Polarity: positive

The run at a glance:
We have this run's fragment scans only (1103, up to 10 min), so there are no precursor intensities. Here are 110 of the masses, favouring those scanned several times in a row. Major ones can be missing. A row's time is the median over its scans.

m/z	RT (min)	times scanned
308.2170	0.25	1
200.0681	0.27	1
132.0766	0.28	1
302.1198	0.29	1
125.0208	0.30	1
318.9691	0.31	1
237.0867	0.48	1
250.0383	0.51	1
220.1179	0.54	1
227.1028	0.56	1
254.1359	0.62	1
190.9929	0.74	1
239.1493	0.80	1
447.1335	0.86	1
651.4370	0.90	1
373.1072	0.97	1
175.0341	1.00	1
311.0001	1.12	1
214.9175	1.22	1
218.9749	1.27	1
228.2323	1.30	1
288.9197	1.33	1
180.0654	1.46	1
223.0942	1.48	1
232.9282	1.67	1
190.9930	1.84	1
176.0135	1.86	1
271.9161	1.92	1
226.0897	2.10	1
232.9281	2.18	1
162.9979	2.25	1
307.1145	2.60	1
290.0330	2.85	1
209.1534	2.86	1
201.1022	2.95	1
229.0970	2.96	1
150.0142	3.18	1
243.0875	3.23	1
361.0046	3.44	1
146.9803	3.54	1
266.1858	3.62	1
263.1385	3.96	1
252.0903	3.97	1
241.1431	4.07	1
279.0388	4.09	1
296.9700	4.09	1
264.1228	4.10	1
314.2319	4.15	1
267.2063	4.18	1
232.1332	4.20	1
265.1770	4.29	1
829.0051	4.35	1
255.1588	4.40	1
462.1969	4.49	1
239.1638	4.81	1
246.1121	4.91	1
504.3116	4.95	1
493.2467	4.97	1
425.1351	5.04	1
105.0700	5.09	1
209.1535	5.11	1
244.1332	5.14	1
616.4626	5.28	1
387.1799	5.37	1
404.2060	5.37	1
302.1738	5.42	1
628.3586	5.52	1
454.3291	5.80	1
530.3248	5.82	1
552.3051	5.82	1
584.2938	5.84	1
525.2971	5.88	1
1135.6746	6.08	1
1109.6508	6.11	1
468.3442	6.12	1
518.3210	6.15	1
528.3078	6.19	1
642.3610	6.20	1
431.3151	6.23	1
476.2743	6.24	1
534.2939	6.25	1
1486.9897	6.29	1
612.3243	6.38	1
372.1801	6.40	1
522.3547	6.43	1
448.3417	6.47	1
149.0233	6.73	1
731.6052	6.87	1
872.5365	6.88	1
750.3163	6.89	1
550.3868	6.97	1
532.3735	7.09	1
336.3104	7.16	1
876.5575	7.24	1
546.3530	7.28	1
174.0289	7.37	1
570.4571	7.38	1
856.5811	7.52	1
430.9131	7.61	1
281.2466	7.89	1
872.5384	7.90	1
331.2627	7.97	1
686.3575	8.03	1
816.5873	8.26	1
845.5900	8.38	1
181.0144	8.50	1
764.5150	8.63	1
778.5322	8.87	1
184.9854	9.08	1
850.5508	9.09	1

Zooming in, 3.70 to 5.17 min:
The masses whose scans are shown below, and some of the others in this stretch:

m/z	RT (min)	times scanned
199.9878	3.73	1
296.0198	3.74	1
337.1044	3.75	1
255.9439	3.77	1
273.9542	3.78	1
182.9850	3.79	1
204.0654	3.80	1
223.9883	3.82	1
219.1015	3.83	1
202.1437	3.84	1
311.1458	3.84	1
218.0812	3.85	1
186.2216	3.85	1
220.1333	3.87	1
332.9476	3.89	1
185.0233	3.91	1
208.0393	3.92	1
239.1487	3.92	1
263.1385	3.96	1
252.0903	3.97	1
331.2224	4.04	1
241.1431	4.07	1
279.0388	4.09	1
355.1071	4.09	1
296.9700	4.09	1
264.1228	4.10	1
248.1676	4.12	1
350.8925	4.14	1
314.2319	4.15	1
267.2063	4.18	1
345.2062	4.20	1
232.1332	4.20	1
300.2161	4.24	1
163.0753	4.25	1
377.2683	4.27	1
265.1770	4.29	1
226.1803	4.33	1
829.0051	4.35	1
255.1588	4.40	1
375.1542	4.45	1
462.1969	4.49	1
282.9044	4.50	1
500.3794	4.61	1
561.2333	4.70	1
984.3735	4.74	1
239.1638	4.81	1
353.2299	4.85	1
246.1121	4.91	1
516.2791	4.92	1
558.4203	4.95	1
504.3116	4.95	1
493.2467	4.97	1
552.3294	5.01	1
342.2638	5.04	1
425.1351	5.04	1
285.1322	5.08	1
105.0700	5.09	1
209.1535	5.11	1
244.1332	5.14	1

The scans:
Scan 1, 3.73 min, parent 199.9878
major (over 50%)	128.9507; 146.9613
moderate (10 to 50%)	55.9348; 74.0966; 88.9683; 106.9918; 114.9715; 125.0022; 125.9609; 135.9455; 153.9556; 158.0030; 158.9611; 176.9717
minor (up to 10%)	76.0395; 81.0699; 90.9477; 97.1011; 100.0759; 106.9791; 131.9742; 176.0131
Reads as inorganic or metal-containing ion. Estimated probability 0.80.

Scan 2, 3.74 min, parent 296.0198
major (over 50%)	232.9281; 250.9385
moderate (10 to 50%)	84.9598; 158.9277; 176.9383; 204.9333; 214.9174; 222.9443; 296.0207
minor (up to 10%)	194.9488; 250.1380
Reads as inorganic or metal-containing ion. Estimated probability 0.80.

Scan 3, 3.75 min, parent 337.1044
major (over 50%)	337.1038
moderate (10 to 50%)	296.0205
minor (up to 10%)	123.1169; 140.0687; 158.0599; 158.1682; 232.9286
Best ion formula, uncertain: C18H18NaO5+. A better scan would help confirm this.

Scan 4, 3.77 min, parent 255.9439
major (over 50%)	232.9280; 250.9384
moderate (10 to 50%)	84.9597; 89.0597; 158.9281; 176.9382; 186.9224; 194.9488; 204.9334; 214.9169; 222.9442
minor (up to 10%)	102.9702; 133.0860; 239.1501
Reads as inorganic or metal-containing ion. Estimated probability 0.80.

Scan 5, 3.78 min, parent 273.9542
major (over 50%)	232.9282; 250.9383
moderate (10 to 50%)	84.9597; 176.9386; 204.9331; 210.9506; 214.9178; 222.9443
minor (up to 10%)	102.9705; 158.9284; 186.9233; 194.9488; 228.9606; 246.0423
Reads as inorganic or metal-containing ion. Estimated probability 0.80.

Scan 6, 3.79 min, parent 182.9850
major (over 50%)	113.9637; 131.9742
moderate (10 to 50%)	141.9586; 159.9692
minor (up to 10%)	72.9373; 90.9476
Reads as inorganic or metal-containing ion. Estimated probability 0.80.

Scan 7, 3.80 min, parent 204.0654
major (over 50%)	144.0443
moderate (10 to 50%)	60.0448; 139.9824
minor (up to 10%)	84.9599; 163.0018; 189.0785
Ion C11H10NO3+, likely [M+H]+ of C11H9NO3; structure open. Estimated probability 0.82.
Assigned peaks:
- 144.0443 C9H6NO+ (loss of C2H4O2)
Structure candidates for C11H9NO3 [M+H]+, most likely first:
- COC(=O)C(=O)c1c[nH]c2ccccc12 18%
- something else 82%

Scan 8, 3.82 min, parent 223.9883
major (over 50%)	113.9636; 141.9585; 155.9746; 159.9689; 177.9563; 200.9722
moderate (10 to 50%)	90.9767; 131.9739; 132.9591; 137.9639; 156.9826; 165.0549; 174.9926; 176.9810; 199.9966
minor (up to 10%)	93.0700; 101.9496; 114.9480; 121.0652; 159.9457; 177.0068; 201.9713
Reads as inorganic or metal-containing ion. Estimated probability 0.80.

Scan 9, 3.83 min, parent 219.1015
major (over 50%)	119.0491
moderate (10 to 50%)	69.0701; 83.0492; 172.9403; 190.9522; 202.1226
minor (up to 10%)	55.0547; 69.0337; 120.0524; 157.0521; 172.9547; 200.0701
The ion is C13H15O3+. Estimated probability 0.99.
Assigned peaks:
- 55.0547 C4H7+
- 69.0337 C4H5O+
- 69.0701 C5H9+
- 83.0492 C5H7O+
- 119.0491 C8H7O+
Structure candidates for C13H16O4 [M+H-H2O]+, most likely first:
- [(2R,3R)-3-hydroxyoxolan-2-yl]methyl 4-methylbenzoate, Cc1ccc(C(=O)OCC2OCCC2O)cc1 10%
- something else 90%

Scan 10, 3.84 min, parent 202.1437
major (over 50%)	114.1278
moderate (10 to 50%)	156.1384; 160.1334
Likely N-Acetylaminooctanoic acid, CCCCCCC(NC(C)=O)C(=O)O (C10H19NO3, [M+H]+). Estimated probability 0.73. Likely class: Carboxylic acids and derivatives.
Assigned peaks:
- 114.1278 C7H16N+ (loss of C3H4O3)
- 156.1384 C9H18NO+ (loss of CH2O2)
- 160.1334 C8H18NO2+ (loss of C2H2O)
Structure candidates for C10H19NO3 [M+H]+, most likely first:
- N-Acetylaminooctanoic acid, CCCCCCC(NC(C)=O)C(=O)O 73%
- something else 27%

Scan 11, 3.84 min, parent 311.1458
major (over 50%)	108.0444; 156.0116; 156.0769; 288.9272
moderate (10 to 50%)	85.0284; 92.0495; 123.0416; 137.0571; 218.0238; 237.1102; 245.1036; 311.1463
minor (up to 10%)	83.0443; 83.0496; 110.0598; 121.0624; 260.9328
Best ion formula, uncertain: C14H24NaO6+. The call may need more than this one scan.

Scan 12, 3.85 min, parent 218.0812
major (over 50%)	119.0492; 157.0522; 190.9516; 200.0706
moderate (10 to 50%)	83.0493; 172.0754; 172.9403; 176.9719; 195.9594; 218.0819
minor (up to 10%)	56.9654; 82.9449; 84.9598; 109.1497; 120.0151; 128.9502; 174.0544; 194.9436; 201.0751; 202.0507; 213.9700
The ion is C12H12NO3+. Estimated probability 0.95.
Assigned peaks:
- 83.0493 C5H7O+
- 119.0492 C8H7O+ (loss of C4H5NO2)
- 157.0522 C10H7NO+•
- 172.0754 C11H10NO+ (loss of CH2O2)
- 174.0544 C10H8NO2+ (loss of C2H4O)
- 200.0706 C12H10NO2+ (loss of H2O)
- 202.0507 C11H8NO3+ (loss of CH4)
- 218.0819 precursor

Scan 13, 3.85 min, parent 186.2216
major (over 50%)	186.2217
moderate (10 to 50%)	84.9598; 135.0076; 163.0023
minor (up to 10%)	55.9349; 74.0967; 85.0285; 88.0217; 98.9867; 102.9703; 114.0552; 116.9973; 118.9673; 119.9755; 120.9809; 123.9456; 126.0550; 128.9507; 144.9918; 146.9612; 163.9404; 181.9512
Best ion formula, uncertain: C12H28N+. The call may need more than this one scan.

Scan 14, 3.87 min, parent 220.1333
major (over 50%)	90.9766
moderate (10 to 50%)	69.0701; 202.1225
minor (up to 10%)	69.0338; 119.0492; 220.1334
Ion C13H18NO2+, likely [M+H]+ of C13H17NO2; structure open. Some main peaks are unassigned, so the spectrum may be mixed.

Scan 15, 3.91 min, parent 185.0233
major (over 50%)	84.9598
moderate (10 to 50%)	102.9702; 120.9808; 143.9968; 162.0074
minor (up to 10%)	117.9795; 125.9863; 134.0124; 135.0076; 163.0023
Likely calcium adduct ion: CaC5H9N2O3+. Estimated probability 0.93.

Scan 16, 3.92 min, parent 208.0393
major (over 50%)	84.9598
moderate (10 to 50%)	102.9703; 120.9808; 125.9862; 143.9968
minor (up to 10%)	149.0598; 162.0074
Likely calcium adduct ion: CaC7H10N3O2+. Estimated probability 0.80.

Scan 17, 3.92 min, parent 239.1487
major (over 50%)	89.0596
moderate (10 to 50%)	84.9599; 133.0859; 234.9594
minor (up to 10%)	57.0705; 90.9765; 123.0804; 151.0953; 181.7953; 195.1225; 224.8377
[M+H]+ of C10H22O6; probably pentaethylene glycol, OCCOCCOCCOCCOCCO or a near isomer. Estimated probability 0.81. Likely class: Organooxygen compounds.
Assigned peaks:
- 57.0705 C4H9+
- 89.0596 C4H9O2+
- 123.0804 C8H11O+
- 133.0859 C6H13O3+
- 195.1225 C8H19O5+ (loss of C2H4O)
Structure candidates for C10H22O6 [M+H]+, most likely first:
- pentaethylene glycol, OCCOCCOCCOCCOCCO 42%
- something else 58%

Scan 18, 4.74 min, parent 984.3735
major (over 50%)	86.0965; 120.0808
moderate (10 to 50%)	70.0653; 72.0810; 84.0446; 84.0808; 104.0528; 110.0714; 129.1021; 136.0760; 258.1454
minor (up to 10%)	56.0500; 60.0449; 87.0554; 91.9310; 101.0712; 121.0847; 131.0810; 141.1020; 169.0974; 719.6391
Fragments with one fitting formula: 169.0974 C8H13N2O2+, 141.1020 C7H13N2O+, 136.0760 C8H10NO+, 129.1021 C6H13N2O+, 120.0808 C8H10N+, 110.0714 C5H8N3+, 101.0712 C4H9N2O+, 87.0554 C3H7N2O+, 86.0965 C5H12N+, 84.0808 C5H10N+, 84.0446 C4H6NO+, 72.0810 C4H10N+, 70.0653 C4H8N+, 60.0449 C2H6NO+, 56.0500 C3H6N+. Commonly read as 136.0760 (tyrosine immonium), 120.0808 (phenylalanine immonium), 110.0714 (histidine immonium), though other structures fit. No formula scored well. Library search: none.

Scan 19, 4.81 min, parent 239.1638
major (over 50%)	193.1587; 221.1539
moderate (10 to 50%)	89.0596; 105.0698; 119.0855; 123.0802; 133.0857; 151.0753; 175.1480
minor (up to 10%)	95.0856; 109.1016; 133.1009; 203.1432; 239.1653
Ion C14H23O3+, likely [M+H]+ of C14H22O3; structure open. Estimated probability 0.99.
Assigned peaks:
- 95.0856 C7H11+
- 105.0698 C8H9+
- 109.1016 C8H13+
- 119.0855 C9H11+
- 123.0802 C8H11O+
- 133.1009 C10H13+
- 151.0753 C9H11O2+ (loss of C5H12O)
- 175.1480 C13H19+ (loss of CH2O2 + H2O)
- 193.1587 C13H21O+ (loss of CH2O2)
- 203.1432 C14H19O+ (loss of 2 H2O)
- 221.1539 C14H21O2+ (loss of H2O)
- 239.1653 precursor
Structure candidates for C14H22O3 [M+H]+, most likely first:
- 3,4-Dimethyl-5-pentyl-2-furanpropanoic acid, CCCCCc1oc(CCC(=O)O)c(C)c1C 24%
- something else 76%

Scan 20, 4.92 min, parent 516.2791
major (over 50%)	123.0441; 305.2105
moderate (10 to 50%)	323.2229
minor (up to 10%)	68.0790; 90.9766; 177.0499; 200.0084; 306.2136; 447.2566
Ion C25H42NO10+, likely [M+NH4]+ of C25H38O10; structure open. Estimated probability 0.96.
Assigned peaks:
- 123.0441 C7H7O2+
- 305.2105 C19H29O3+

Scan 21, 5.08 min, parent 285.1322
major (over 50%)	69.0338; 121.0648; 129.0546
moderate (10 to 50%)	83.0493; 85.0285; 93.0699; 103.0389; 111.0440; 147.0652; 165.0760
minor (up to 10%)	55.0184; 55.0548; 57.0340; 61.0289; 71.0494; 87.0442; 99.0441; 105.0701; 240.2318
Ion C14H21O6+, likely [M+H]+ of C14H20O6; structure open. Estimated probability 0.99.
Assigned peaks:
- 55.0184 C3H3O+
- 55.0548 C4H7+
- 57.0340 C3H5O+
- 61.0289 C2H5O2+
- 69.0338 C4H5O+
- 71.0494 C4H7O+
- 83.0493 C5H7O+
- 85.0285 C4H5O2+
- 87.0442 C4H7O2+
- 93.0699 C7H9+
- 99.0441 C5H7O2+
- 103.0389 C4H7O3+
- 105.0701 C8H9+
- 111.0440 C6H7O2+
- 121.0648 C8H9O+
- 129.0546 C6H9O3+
- 147.0652 C6H11O4+
- 165.0760 C6H13O5+
Structure candidates for C14H20O6 [M+H]+, most likely first:
- Cc1ccc(C2OCC(O)C(C(O)C(O)CO)O2)cc1 11%
- Cc1ccc(C2OC(CO)C(O)C(C(O)CO)O2)cc1 9%
- OCC(O)C1OCc2ccccc2COC1C(O)CO 6%
- something else 74%

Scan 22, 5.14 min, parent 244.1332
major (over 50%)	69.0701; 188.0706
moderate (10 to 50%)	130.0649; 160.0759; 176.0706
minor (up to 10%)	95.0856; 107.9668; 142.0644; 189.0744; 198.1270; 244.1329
The ion is C15H18NO2+. Estimated probability 1.00. Likely class: Indoles and derivatives.
Assigned peaks:
- 69.0701 C5H9+
- 95.0856 C7H11+
- 130.0649 C9H8N+
- 142.0644 C10H8N+
- 160.0759 C10H10NO+ (loss of C5H8O)
- 176.0706 C10H10NO2+ (loss of C5H8)
- 188.0706 C11H10NO2+ (loss of C4H8)
- 198.1270 C14H16N+ (loss of CH2O2)
- 244.1329 precursor

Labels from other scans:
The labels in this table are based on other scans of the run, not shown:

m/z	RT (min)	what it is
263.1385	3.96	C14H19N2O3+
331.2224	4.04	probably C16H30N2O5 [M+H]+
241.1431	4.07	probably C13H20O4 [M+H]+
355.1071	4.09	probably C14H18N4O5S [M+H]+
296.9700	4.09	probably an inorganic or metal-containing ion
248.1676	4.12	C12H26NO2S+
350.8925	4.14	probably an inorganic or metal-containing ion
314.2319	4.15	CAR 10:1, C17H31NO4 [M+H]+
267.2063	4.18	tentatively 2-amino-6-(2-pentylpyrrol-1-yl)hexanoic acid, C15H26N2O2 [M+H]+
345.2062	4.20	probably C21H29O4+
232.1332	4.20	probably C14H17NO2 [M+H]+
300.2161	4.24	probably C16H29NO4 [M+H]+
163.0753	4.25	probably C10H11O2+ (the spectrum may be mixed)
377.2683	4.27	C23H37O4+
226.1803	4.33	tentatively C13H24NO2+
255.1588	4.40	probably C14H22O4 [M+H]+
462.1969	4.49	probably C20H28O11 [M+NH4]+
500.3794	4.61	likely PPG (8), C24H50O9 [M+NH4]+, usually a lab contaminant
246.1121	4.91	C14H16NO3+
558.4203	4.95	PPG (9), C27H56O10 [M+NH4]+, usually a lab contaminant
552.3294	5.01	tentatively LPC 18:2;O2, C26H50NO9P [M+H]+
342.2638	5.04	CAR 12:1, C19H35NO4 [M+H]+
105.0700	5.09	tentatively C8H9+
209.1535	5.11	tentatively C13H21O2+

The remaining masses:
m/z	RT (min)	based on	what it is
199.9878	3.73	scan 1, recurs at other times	probably an inorganic or metal-containing ion (perhaps background, or a peak's tail)
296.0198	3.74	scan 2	probably an inorganic or metal-containing ion
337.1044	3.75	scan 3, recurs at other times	tentatively C18H18NaO5+ (perhaps background, or a peak's tail)
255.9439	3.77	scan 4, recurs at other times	probably an inorganic or metal-containing ion (perhaps background, or a peak's tail)
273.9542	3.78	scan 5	probably an inorganic or metal-containing ion
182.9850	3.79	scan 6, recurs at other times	probably an inorganic or metal-containing ion (perhaps background, or a peak's tail)
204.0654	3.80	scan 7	probably C11H9NO3 [M+H]+
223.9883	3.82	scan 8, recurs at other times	probably an inorganic or metal-containing ion (perhaps background, or a peak's tail)
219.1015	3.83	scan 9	C13H15O3+
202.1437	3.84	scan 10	likely N-Acetylaminooctanoic acid, C10H19NO3 [M+H]+
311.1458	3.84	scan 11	tentatively C14H24NaO6+
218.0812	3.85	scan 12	C12H12NO3+
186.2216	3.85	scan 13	tentatively C12H28N+
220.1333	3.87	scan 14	probably C13H17NO2 [M+H]+ (the spectrum may be mixed)
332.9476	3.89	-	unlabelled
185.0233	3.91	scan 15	probably a calcium adduct ion
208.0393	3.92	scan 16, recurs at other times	probably a calcium adduct ion (perhaps background, or a peak's tail)
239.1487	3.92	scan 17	likely pentaethylene glycol or an isomer, C10H22O6 [M+H]+, usually a lab contaminant
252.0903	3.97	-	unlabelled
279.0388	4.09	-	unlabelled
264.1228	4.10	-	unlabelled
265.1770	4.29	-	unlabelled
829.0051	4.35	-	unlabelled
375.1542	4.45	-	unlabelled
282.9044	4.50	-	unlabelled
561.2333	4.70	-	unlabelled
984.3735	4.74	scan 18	unlabelled
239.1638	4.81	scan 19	probably C14H22O3 [M+H]+
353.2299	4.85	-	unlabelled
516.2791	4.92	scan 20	probably C25H38O10 [M+NH4]+
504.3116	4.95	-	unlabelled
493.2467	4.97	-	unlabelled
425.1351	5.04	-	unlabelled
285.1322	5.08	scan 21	probably C14H20O6 [M+H]+
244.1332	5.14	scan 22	C15H18NO2+